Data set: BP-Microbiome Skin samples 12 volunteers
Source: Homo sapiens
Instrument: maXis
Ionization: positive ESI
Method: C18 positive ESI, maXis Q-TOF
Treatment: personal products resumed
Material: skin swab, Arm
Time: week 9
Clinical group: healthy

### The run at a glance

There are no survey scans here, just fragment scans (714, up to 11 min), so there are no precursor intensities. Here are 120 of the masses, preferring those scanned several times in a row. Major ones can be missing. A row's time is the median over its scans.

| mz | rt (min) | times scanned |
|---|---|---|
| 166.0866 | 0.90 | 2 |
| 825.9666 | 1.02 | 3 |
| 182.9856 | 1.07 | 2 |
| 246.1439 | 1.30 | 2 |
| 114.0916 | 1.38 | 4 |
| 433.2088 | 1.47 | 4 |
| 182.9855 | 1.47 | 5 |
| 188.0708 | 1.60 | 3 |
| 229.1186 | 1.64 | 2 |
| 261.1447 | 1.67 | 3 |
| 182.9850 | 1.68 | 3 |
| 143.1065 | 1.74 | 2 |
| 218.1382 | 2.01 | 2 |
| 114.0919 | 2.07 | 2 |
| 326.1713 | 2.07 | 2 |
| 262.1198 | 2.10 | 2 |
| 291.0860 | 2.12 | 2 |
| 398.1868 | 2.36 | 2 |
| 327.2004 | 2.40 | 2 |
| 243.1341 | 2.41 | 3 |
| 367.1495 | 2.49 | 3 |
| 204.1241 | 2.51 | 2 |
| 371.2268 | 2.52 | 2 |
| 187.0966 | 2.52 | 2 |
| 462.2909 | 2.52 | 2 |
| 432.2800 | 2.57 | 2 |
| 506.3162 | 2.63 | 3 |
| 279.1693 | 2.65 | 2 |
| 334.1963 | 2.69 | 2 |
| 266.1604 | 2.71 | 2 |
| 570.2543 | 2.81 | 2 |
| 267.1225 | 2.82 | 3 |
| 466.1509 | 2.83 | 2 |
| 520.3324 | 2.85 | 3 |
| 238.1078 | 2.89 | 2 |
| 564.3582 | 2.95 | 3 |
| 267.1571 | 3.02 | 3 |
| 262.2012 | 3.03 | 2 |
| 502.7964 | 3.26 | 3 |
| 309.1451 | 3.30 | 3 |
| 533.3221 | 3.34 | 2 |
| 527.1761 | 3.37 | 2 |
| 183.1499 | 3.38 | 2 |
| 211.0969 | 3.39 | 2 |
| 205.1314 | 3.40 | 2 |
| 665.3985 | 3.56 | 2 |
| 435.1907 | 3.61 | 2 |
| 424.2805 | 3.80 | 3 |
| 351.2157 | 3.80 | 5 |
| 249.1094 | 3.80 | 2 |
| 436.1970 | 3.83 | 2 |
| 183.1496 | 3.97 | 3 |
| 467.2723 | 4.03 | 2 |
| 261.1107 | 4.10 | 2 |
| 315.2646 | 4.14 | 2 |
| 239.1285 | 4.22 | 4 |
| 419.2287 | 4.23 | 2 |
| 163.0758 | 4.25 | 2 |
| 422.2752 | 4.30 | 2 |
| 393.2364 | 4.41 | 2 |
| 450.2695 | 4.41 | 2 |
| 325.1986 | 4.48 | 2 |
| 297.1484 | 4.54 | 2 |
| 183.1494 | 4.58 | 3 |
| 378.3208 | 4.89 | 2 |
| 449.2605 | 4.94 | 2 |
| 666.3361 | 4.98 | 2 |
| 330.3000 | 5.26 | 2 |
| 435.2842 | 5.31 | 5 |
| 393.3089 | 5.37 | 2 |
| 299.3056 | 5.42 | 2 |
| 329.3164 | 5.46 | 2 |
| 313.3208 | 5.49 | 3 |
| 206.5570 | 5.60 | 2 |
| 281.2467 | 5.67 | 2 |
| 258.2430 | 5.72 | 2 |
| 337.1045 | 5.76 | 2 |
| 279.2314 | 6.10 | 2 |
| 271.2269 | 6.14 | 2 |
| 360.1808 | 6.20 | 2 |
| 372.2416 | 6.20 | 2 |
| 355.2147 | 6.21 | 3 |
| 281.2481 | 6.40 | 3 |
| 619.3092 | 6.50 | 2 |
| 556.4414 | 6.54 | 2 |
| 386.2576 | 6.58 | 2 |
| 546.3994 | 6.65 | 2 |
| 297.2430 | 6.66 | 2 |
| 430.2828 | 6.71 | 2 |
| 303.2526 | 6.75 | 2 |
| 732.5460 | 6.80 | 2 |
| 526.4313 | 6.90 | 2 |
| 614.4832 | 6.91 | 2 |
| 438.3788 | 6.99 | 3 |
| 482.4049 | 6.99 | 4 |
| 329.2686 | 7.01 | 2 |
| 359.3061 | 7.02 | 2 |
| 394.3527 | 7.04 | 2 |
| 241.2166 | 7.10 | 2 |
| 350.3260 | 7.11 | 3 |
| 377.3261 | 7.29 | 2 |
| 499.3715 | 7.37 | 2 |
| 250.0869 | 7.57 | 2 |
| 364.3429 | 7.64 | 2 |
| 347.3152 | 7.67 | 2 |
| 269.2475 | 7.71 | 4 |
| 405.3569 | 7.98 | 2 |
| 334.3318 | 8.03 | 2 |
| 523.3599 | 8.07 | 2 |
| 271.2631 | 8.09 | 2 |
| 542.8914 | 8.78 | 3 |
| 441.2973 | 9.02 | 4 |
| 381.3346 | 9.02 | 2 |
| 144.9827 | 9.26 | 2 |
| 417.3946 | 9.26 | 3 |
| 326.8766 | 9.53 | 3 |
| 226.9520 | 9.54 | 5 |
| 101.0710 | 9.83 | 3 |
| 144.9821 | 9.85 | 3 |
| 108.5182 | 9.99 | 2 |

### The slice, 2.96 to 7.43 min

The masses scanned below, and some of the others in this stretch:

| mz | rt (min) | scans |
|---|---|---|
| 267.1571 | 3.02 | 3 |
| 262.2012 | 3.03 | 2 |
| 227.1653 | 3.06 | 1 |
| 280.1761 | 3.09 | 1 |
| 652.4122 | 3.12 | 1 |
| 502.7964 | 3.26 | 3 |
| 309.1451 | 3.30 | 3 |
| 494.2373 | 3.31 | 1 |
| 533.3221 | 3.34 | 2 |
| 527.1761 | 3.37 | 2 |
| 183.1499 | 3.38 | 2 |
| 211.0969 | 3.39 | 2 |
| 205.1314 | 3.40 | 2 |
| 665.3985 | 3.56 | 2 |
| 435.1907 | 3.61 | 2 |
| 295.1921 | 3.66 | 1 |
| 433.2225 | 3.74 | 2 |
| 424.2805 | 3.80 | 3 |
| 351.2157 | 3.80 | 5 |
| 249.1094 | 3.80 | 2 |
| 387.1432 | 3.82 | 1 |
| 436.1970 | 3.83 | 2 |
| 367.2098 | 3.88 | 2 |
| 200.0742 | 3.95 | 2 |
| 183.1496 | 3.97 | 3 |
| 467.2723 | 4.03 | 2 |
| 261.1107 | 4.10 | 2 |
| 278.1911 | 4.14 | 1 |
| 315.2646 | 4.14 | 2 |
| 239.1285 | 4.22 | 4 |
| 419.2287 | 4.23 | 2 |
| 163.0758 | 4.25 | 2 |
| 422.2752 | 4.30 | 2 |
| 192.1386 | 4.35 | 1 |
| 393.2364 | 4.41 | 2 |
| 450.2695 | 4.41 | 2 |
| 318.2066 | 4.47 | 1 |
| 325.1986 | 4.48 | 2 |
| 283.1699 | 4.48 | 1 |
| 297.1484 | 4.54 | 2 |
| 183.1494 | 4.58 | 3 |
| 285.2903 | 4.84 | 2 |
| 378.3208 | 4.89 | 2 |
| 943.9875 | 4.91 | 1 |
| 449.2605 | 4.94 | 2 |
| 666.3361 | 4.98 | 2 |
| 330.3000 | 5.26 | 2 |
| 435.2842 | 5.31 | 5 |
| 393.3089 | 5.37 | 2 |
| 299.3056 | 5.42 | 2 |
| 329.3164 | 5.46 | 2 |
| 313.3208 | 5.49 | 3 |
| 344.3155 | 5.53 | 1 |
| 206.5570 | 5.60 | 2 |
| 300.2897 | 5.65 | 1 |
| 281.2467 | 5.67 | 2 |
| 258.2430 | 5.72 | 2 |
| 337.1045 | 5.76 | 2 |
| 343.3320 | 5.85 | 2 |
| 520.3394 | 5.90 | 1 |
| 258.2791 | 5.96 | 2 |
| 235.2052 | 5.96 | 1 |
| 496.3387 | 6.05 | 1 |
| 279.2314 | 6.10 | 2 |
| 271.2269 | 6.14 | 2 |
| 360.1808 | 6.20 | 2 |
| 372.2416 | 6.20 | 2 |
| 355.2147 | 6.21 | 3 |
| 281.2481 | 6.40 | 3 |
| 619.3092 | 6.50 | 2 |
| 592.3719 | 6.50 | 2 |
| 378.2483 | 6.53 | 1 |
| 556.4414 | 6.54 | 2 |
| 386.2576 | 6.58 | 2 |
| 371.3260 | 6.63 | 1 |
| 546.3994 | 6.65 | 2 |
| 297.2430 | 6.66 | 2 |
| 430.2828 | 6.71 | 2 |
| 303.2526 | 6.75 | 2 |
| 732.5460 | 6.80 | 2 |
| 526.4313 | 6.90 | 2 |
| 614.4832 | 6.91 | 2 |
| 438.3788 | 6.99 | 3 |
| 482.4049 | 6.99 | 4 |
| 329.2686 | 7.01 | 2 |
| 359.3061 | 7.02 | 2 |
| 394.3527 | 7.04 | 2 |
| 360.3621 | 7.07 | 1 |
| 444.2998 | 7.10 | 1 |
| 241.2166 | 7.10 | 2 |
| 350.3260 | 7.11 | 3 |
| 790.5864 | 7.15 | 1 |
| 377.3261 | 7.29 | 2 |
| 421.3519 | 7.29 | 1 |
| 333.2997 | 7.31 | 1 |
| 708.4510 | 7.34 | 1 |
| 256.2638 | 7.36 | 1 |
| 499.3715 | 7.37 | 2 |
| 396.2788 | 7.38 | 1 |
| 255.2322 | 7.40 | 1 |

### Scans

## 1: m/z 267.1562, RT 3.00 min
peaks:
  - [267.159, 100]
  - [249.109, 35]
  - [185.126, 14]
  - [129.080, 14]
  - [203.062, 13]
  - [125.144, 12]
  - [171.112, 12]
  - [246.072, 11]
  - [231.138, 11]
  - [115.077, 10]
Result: Tentative composition C13H24NaO4+. Another ion of the same compound would help confirm this.

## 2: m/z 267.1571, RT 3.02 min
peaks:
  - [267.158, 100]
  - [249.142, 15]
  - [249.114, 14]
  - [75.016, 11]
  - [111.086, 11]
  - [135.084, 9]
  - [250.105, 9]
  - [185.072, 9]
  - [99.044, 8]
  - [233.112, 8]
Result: Tentative composition C15H23O4+. This scan alone may not settle the call.

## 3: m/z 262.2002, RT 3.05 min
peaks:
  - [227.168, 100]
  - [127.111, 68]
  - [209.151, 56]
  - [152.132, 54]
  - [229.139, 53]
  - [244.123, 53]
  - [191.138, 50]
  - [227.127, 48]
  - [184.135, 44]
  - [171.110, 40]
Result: Tentative composition C13H28NO4+. This scan alone may not settle the call. Much of the strong signal is not assigned to this ion.

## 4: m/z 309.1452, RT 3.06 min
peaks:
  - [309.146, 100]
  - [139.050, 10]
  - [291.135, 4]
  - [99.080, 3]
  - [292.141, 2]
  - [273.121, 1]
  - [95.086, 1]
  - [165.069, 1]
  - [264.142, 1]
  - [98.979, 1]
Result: Tentative composition C15H21N2O5+. This scan alone may not settle the call. (p = 0.72).
Peaks:
  m/z 309.146 precursor
  m/z 291.135 C15H19N2O4+ loss of H2O
  m/z 273.121 C15H17N2O3+ loss of 2 H2O
  m/z 165.069 C13H9+
  m/z 139.050 C6H7N2O2+
  m/z 99.080 C6H11O+
  m/z 95.086 C7H11+
Chance of each structure for C15H20N2O5 [M+H]+:
  2-[3-(3-nitroanilino)-3-oxopropyl]hexanoic acid, CCCCC(CCC(=O)Nc1cccc([N+](=O)[O-])c1)C(=O)O, p=29%
  something else, p=71%

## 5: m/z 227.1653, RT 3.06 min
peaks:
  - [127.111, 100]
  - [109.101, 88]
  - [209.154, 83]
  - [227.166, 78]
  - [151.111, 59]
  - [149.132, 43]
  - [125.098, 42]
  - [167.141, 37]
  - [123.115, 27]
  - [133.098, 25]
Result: Ion C13H23O3+, likely [M+H]+ of C13H22O3; structure open. (p = 0.91).
Peaks:
  m/z 227.166 precursor
  m/z 209.154 C13H21O2+ loss of H2O
  m/z 167.141 C11H19O+ loss of C2H4O2
  m/z 151.111 C10H15O+ loss of C3H8O2
  m/z 149.132 C11H17+ loss of C2H6O3
  m/z 127.111 C8H15O+
  m/z 123.115 C9H15+
  m/z 109.101 C8H13+

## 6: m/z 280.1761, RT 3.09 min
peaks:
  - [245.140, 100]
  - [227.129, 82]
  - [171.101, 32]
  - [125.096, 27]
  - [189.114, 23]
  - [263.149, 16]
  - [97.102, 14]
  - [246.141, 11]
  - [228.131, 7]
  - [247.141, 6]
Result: The ion is C12H26NO6+. (p = 1.00).
Peaks:
  m/z 263.149 C12H23O6+ loss of NH3
  m/z 245.140 C12H21O5+ loss of H2O + NH3
  m/z 227.129 C12H19O4+ loss of 2 H2O + NH3
  m/z 171.101 C9H15O3+
  m/z 125.096 C8H13O+
  m/z 97.102 C7H13+

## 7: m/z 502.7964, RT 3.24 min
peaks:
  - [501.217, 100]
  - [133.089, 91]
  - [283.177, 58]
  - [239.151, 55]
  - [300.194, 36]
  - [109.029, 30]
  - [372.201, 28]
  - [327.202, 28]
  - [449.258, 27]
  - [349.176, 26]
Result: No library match. No confident formula. Low-mass fragments fit 109.029 C6H5O2+.

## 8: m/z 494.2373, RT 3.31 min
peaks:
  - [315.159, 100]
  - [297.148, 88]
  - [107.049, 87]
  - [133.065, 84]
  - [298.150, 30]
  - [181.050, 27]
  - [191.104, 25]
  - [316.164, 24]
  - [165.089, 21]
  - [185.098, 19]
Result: The ion is C25H36NO9+. (p = 0.97).
Peaks:
  m/z 315.159 C19H23O4+
  m/z 297.148 C19H21O3+
  m/z 181.050 C9H9O4+
  m/z 133.065 C9H9O+
  m/z 107.049 C7H7O+

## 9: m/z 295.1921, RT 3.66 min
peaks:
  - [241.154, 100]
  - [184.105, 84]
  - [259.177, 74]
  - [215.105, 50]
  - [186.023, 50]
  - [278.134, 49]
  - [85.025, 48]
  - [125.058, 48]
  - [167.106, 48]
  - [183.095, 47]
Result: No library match. No confident formula.

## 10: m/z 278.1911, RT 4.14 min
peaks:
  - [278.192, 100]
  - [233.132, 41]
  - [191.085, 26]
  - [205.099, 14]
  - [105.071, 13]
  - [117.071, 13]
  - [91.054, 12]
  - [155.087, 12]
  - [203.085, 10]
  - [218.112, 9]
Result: The ion is C20H24N+. (p = 1.00).
Peaks:
  m/z 278.192 precursor
  m/z 233.132 C18H17+ loss of C2H7N
  m/z 191.085 C15H11+ loss of C5H13N
  m/z 155.087 C12H11+
  m/z 117.071 C9H9+
  m/z 105.071 C8H9+
  m/z 91.054 C7H7+

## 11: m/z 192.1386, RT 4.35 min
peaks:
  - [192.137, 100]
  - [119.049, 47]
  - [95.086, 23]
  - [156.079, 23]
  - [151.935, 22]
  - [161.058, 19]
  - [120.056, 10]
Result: The ion is C12H18NO+. (p = 0.97).
Peaks:
  m/z 192.137 precursor
  m/z 119.049 C8H7O+ loss of C4H11N
  m/z 95.086 C7H11+ loss of C5H7NO

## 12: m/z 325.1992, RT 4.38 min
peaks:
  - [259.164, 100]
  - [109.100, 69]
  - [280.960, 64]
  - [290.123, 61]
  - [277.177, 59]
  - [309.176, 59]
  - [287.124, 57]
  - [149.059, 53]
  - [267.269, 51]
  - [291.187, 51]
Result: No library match. No confident formula.

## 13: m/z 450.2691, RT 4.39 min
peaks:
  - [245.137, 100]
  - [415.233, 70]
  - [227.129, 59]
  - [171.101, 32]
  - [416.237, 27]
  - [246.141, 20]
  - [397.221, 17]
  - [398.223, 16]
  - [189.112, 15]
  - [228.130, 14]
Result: Tentative composition C21H40NO9+.
Peaks:
  m/z 415.233 C21H35O8+ loss of H2O + NH3
  m/z 397.221 C21H33O7+ loss of 2 H2O + NH3
  m/z 245.137 C12H21O5+
  m/z 227.129 C12H19O4+
  m/z 189.112 C9H17O4+
  m/z 171.101 C9H15O3+

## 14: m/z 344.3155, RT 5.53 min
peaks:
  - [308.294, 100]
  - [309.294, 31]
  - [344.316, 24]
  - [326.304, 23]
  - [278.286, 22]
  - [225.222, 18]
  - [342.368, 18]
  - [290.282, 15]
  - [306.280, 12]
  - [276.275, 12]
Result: The ion is C20H42NO3+. (p = 0.97).
Peaks:
  m/z 344.316 precursor
  m/z 326.304 C20H40NO2+ loss of H2O
  m/z 308.294 C20H38NO+ loss of 2 H2O
  m/z 290.282 C20H36N+ loss of 3 H2O
  m/z 278.286 C19H36N+
  m/z 225.222 C15H29O+

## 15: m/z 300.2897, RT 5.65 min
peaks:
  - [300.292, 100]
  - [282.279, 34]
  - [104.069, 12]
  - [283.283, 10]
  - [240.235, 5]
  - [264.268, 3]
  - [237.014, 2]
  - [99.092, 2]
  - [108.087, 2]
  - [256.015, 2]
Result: The ion is C18H38NO2+. (p = 1.00).
Peaks:
  m/z 300.292 precursor
  m/z 282.279 C18H36NO+ loss of H2O
  m/z 264.268 C18H34N+ loss of 2 H2O

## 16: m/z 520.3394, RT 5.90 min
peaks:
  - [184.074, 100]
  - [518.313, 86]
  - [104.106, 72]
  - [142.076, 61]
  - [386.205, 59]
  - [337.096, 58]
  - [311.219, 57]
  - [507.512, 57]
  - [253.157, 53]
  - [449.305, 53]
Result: [M+H]+ of LPC 18:2, C26H50NO7P (rule-based lipid annotation). The chain is known only by its carbons and double bonds.
Peaks:
  m/z 311.219 C18H31O4+
  m/z 184.074 C5H15NO4P+
  m/z 104.106 C5H14NO+

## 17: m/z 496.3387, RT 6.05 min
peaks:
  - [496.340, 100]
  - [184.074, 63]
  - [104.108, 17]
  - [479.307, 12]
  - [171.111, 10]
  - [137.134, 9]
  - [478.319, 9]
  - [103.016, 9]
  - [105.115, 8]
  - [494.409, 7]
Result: Level 3: LPC 16:0 | C24H50NO7P | [M+H]+. Branching and the place of the chain on the backbone are not determined.
Peaks:
  m/z 496.340 precursor
  m/z 137.134 C10H17+
  m/z 104.108 C5H14NO+

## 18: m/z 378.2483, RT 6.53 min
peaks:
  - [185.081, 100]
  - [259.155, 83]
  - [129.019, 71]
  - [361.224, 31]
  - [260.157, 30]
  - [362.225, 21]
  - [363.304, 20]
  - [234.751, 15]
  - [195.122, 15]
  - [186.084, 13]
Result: [M+NH4]+ of C18H32O7; best candidate, uncertain: Tributyl citrate, CCCCOC(=O)CC(O)(CC(=O)OCCCC)C(=O)OCCCC. (p = 0.56).
Peaks:
  m/z 361.224 C18H33O7+ loss of NH3
  m/z 259.155 C13H23O5+
  m/z 195.122 C8H19O5+
  m/z 185.081 C9H13O4+
  m/z 129.019 C5H5O4+
Chance of each structure for C18H32O7 [M+NH4]+:
  Tributyl citrate, CCCCOC(=O)CC(O)(CC(=O)OCCCC)C(=O)OCCCC, p=56%
  tris(2-methylpropyl) 2-hydroxypropane-1,2,3-tricarboxylate, CC(C)COC(=O)CC(O)(CC(=O)OCC(C)C)C(=O)OCC(C)C, p=14%
  5-hexoxy-3-hexoxycarbonyl-3-hydroxy-5-oxopentanoic acid, CCCCCCOC(=O)CC(O)(CC(=O)O)C(=O)OCCCCCC, p=7%
  CCCCCCOC(=O)CC(O)(CC(=O)OCCCCCC)C(=O)O, p=6%
  CCCCCCCCOC(=O)CC(O)(CC(=O)OCCCC)C(=O)O, p=5%
  something else, p=12%

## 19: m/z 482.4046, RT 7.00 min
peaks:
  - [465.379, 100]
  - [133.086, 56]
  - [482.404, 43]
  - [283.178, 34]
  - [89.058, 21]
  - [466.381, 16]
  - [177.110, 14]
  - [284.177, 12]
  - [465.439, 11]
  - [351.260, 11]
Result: Ion C25H56NO7+, likely [M+NH4]+ of C25H52O7; structure open. This scan alone may not settle the call. (p = 0.84).
Peaks:
  m/z 482.404 precursor
  m/z 465.379 C25H53O7+ loss of NH3
Chance of each structure for C25H52O7 [M+NH4]+:
  CCCCCCCCCCCCCOCCOCCOCCOCCOCCOCCO, p=27%
  CC(C)CCCCCCCCCCOCCOCCOCCOCCOCCOCCO, p=12%
  something else, p=61%

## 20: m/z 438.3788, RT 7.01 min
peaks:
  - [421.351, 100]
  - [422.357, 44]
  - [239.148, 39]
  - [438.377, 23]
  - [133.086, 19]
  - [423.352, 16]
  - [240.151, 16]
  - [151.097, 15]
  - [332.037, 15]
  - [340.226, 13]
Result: Ion C23H52NO6+, likely [M+NH4]+ of C23H48O6; structure open. This scan alone may not settle the call. (p = 0.91).
Peaks:
  m/z 438.377 precursor
  m/z 421.351 C23H49O6+ loss of NH3
  m/z 239.148 C10H23O6+
  m/z 151.097 C6H15O4+
Chance of each structure for C23H48O6 [M+NH4]+:
  2-[2-[2-[2-(2-tridecoxyethoxy)ethoxy]ethoxy]ethoxy]ethanol, CCCCCCCCCCCCCOCCOCCOCCOCCOCCO, p=34%
  CCCCCCCCCCC(C)COCCOCCOCCOCCOCCO (in silico), p=3%
  something else, p=63%

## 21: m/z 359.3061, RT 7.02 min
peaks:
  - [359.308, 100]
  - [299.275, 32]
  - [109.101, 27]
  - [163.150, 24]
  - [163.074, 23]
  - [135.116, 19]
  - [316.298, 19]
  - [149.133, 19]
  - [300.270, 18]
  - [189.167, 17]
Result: The ion is C23H39N2O+. This scan alone may not settle the call.

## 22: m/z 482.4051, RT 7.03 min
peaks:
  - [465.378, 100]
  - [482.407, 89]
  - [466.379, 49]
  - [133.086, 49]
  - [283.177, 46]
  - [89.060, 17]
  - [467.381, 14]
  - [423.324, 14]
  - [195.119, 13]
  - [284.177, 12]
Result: Ion C25H56NO7+, likely [M+NH4]+ of C25H52O7; structure open. This scan alone may not settle the call. (p = 0.84).
Peaks:
  m/z 482.407 precursor
  m/z 465.378 C25H53O7+ loss of NH3
  m/z 283.177 C12H27O7+
Chance of each structure for C25H52O7 [M+NH4]+:
  CCCCCCCCCCCCCOCCOCCOCCOCCOCCOCCO, p=27%
  CC(C)CCCCCCCCCCOCCOCCOCCOCCOCCOCCO, p=12%
  something else, p=61%

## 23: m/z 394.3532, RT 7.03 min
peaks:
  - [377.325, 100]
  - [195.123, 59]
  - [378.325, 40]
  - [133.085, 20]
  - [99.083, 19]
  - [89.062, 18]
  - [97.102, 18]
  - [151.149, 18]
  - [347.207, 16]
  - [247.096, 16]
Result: The ion is C21H48NO5+. This scan alone may not settle the call.

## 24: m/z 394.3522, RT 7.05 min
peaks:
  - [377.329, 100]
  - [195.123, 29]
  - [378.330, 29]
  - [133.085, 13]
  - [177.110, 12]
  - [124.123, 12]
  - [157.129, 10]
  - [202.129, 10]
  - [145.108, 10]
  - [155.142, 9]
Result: Tentative composition C21H48NO5+. (p = 0.83). Likely class: Organooxygen compounds. This scan alone may not settle the call.
Peaks:
  m/z 377.329 C21H45O5+ loss of NH3
  m/z 195.123 C8H19O5+
  m/z 155.142 C10H19O+

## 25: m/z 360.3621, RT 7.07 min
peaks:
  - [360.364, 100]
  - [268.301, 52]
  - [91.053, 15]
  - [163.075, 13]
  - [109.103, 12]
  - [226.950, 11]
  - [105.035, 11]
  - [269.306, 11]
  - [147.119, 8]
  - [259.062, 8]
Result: [M]+ of C25H46N; a weak lead is Cetalkonium, CCCCCCCCCCCCCCCC[N+](C)(C)Cc1ccccc1 or something close to it.

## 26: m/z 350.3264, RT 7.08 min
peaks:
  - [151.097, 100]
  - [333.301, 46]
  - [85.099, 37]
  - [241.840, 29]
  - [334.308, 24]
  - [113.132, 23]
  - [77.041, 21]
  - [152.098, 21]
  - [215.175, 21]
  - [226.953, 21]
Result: Tentative composition C19H44NO4+.

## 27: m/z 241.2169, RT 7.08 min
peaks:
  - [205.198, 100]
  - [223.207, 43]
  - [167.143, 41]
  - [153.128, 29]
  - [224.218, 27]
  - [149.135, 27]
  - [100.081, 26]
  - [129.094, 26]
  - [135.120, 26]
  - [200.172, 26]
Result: Tentative composition C15H29O2+. Much of the strong signal is not assigned to this ion.

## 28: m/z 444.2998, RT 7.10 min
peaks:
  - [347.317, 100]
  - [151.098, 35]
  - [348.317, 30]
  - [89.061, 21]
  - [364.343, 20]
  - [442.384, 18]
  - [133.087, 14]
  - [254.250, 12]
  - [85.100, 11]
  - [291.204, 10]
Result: Ion C20H46NO7S+, likely [M+NH4]+ of C20H42O7S; structure open. (p = 0.91). Likely class: Organic sulfuric acids and derivatives. This scan alone may not settle the call.
Peaks:
  m/z 347.317 C20H43O4+ loss of H3NO3S
  m/z 151.098 C6H15O4+
  m/z 133.087 C6H13O3+
  m/z 89.061 C4H9O2+
  m/z 85.100 C6H13+
Chance of each structure for C20H42O7S [M+NH4]+:
  2-[2-(2-tetradecoxyethoxy)ethoxy]ethyl hydrogen sulfate, CCCCCCCCCCCCCCOCCOCCOCCOS(=O)(=O)O, p=45%
  something else, p=55%

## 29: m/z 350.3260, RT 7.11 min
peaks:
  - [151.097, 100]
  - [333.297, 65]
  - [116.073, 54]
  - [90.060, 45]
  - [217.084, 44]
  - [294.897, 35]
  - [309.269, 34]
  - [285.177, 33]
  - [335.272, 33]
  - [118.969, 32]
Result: Tentative composition C19H44NO4+. This scan alone may not settle the call. Much of the strong signal is not assigned to this ion.

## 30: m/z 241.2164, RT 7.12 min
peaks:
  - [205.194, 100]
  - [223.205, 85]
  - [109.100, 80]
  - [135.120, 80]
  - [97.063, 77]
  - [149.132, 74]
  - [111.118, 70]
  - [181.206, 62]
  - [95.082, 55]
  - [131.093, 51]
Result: A weak lead: FA 15:1, C15H28O2, [M+H]+. Much of the strong signal is not assigned to this ion.

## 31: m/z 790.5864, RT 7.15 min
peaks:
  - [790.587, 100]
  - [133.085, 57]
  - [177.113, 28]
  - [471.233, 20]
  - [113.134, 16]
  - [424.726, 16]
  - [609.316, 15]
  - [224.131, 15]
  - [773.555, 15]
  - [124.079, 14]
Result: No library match. No confident formula. Mass differences fit NH3 to 773.555. Low-mass fragments fit 113.134 C8H17+.

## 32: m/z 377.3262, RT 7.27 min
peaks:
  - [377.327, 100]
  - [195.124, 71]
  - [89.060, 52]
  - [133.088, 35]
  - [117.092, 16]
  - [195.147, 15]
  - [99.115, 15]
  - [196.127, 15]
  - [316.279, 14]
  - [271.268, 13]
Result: Tentative composition C21H45O5+.

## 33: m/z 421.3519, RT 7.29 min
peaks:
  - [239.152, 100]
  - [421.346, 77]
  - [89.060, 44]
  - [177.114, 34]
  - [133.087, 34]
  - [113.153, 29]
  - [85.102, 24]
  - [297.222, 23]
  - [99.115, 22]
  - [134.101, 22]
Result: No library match. No confident formula. Low-mass fragments fit 89.060 C4H9O2+, 85.102 C6H13+.

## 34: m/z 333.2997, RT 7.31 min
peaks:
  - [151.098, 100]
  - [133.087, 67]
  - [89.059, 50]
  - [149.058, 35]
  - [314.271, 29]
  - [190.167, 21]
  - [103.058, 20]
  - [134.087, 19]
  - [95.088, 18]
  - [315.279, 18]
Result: Ion C19H41O4+, likely [M+H]+ of C19H40O4; structure open. Much of the strong signal is not assigned to this ion.

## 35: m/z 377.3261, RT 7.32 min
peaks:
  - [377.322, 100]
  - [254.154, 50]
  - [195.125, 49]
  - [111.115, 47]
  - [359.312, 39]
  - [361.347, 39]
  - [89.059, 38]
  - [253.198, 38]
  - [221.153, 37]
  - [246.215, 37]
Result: Tentative composition C21H45O5+. This scan alone may not settle the call. Much of the strong signal is not assigned to this ion.

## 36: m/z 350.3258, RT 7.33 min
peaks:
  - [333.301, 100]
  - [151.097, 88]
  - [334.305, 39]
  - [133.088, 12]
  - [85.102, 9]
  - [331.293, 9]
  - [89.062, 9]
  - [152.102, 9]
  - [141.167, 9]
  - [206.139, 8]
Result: [M+NH4]+ of C19H40O4; a weak lead is 2-[2-(2-tridecoxyethoxy)ethoxy]ethanol, CCCCCCCCCCCCCOCCOCCOCCO or something close to it. This scan alone may not settle the call. (p = 0.64).
Peaks:
  m/z 333.301 C19H41O4+ loss of NH3
  m/z 151.097 C6H15O4+
  m/z 85.102 C6H13+

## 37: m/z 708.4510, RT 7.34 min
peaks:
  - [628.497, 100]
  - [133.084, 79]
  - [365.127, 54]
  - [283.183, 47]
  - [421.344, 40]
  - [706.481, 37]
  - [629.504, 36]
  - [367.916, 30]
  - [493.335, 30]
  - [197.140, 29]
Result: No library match. No confident formula. Mass differences fit SO3 to 628.497.

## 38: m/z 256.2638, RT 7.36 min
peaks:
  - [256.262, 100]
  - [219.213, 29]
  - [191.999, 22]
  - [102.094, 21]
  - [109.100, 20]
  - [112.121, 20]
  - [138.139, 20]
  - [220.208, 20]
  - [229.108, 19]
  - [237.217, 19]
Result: Tentative composition C16H34NO+. Much of the strong signal is not assigned to this ion.

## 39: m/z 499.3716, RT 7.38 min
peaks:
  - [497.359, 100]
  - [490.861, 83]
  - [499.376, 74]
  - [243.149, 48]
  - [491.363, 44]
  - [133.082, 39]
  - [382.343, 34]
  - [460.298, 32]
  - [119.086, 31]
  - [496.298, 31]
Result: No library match. No confident formula. Low-mass fragments fit 119.086 C9H11+.

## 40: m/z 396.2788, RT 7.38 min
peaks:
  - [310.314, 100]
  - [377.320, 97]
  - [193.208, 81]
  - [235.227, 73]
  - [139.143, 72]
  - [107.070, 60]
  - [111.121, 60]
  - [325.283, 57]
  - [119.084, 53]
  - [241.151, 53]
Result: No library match. No confident formula. Low-mass fragments fit 107.070 C4H11O3+.

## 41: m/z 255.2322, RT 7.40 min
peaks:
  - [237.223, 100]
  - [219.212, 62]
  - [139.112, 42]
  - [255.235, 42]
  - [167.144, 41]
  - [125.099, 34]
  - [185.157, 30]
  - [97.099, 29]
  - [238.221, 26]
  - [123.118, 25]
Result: The ion is C16H31O2+. (p = 1.00).
Peaks:
  m/z 237.223 C16H29O+ loss of H2O
  m/z 219.212 C16H27+ loss of 2 H2O
  m/z 167.144 C11H19O+ loss of C5H12O
  m/z 139.112 C9H15O+
  m/z 123.118 C9H15+

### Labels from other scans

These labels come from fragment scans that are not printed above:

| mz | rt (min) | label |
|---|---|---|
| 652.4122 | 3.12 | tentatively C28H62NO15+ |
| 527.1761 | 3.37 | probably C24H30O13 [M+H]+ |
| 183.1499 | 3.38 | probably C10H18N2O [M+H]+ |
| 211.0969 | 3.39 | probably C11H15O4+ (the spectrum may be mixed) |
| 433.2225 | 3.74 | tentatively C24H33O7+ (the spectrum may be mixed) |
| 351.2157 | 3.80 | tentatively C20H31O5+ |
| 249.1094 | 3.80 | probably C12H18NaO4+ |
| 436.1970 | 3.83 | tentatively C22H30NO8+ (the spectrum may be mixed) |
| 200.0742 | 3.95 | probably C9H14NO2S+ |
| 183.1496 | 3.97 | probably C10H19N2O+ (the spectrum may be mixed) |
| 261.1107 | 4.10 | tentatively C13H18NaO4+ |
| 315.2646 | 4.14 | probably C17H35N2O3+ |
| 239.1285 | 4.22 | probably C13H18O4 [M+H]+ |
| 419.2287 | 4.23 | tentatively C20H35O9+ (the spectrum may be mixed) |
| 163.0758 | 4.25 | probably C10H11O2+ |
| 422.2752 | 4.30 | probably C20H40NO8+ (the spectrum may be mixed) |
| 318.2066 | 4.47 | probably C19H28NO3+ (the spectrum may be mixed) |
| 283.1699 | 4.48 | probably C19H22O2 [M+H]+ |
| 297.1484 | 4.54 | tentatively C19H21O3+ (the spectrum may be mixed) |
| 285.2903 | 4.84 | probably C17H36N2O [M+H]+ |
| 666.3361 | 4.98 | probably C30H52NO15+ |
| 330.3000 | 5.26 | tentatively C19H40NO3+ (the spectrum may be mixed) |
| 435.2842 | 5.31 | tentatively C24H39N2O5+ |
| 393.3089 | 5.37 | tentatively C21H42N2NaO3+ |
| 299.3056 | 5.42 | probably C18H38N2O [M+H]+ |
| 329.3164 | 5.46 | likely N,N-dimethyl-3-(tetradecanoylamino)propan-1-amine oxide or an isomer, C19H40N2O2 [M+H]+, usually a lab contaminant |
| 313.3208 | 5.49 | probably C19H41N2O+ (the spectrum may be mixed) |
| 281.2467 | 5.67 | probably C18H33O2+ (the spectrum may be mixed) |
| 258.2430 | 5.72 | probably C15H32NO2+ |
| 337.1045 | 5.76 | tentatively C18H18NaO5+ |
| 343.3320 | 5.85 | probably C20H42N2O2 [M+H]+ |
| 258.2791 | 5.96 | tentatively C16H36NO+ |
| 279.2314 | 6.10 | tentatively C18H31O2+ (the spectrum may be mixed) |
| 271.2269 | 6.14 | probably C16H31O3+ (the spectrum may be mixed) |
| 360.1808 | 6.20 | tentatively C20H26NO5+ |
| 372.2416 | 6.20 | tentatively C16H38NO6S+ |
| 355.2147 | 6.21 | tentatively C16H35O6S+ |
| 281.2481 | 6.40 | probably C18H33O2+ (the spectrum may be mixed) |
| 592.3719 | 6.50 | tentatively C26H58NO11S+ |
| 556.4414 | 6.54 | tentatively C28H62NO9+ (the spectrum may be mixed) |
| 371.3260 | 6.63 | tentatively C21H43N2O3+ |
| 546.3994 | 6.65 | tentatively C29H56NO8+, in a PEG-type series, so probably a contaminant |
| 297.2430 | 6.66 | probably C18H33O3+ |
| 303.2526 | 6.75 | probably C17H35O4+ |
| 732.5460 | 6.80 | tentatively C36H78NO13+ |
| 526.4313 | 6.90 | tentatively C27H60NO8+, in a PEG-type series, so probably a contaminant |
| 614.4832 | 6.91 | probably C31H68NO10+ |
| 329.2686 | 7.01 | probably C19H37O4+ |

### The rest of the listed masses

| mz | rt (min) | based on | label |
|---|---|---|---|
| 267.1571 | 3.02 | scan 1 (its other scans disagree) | tentatively C13H24NaO4+ |
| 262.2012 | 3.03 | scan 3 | tentatively C13H28NO4+ (the spectrum may be mixed) |
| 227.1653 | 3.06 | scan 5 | probably C13H22O3 [M+H]+ |
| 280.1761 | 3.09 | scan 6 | C12H26NO6+ |
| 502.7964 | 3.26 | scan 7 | unknown |
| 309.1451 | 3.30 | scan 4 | tentatively C15H21N2O5+ |
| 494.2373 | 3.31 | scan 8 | C25H36NO9+ |
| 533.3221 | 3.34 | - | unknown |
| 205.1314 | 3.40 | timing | probably [M+Na]+ of the molecule that gives 183.1499 (C10H18N2O) |
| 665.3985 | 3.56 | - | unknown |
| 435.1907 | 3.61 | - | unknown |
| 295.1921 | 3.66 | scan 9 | unknown |
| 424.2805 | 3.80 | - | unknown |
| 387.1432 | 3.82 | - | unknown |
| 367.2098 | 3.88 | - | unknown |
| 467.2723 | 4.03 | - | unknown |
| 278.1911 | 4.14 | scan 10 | C20H24N+ |
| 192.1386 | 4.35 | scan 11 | C12H18NO+ |
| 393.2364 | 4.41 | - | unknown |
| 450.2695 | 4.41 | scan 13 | tentatively C21H40NO9+ |
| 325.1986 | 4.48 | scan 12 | unknown |
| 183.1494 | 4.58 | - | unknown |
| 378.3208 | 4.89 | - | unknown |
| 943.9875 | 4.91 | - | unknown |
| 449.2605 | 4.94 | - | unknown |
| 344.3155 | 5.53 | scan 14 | C20H42NO3+ |
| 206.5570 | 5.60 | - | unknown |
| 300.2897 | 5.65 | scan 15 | C18H38NO2+ |
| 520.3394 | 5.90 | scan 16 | LPC 18:2, C26H50NO7P [M+H]+ |
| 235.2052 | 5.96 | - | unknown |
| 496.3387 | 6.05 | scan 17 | LPC 16:0, C24H50NO7P [M+H]+ |
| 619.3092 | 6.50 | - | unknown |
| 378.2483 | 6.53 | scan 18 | tentatively Tributyl citrate, C18H32O7 [M+NH4]+, usually a lab contaminant |
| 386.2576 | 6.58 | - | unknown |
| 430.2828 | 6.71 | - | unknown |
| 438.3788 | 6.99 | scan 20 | probably C23H48O6 [M+NH4]+, in a PEG-type series, so probably a contaminant |
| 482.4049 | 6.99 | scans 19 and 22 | probably C25H52O7 [M+NH4]+, in a PEG-type series, so probably a contaminant |
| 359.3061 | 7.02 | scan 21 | probably C23H39N2O+ |
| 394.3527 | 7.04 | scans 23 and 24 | probably C21H48NO5+, in a PEG-type series, so probably a contaminant |
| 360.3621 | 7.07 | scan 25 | tentatively Cetalkonium or an isomer, C25H46N [M]+, usually a lab contaminant |
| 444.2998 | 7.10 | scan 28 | probably C20H42O7S [M+NH4]+ |
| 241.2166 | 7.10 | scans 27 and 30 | tentatively FA 15:1, C15H28O2 [M+H]+ (the spectrum may be mixed) |
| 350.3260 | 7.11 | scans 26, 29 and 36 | tentatively 2-[2-(2-tridecoxyethoxy)ethoxy]ethanol or an isomer, C19H40O4 [M+NH4]+, usually a lab contaminant |
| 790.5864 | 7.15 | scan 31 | unknown |
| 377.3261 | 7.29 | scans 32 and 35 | tentatively C21H45O5+ |
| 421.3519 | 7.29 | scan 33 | unknown |
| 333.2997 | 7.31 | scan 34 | probably C19H40O4 [M+H]+ (the spectrum may be mixed) |
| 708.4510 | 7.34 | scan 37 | unknown |
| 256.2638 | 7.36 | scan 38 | tentatively C16H34NO+ (the spectrum may be mixed) |
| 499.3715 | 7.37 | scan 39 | unknown |
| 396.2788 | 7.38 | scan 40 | unknown |
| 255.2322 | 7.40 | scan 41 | C16H31O2+ |

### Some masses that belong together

- At 3.38 min, 2 masses probably come from one molecule, C10H18N2O: 183.1499 [M+H]+ and 205.1314 [M+Na]+.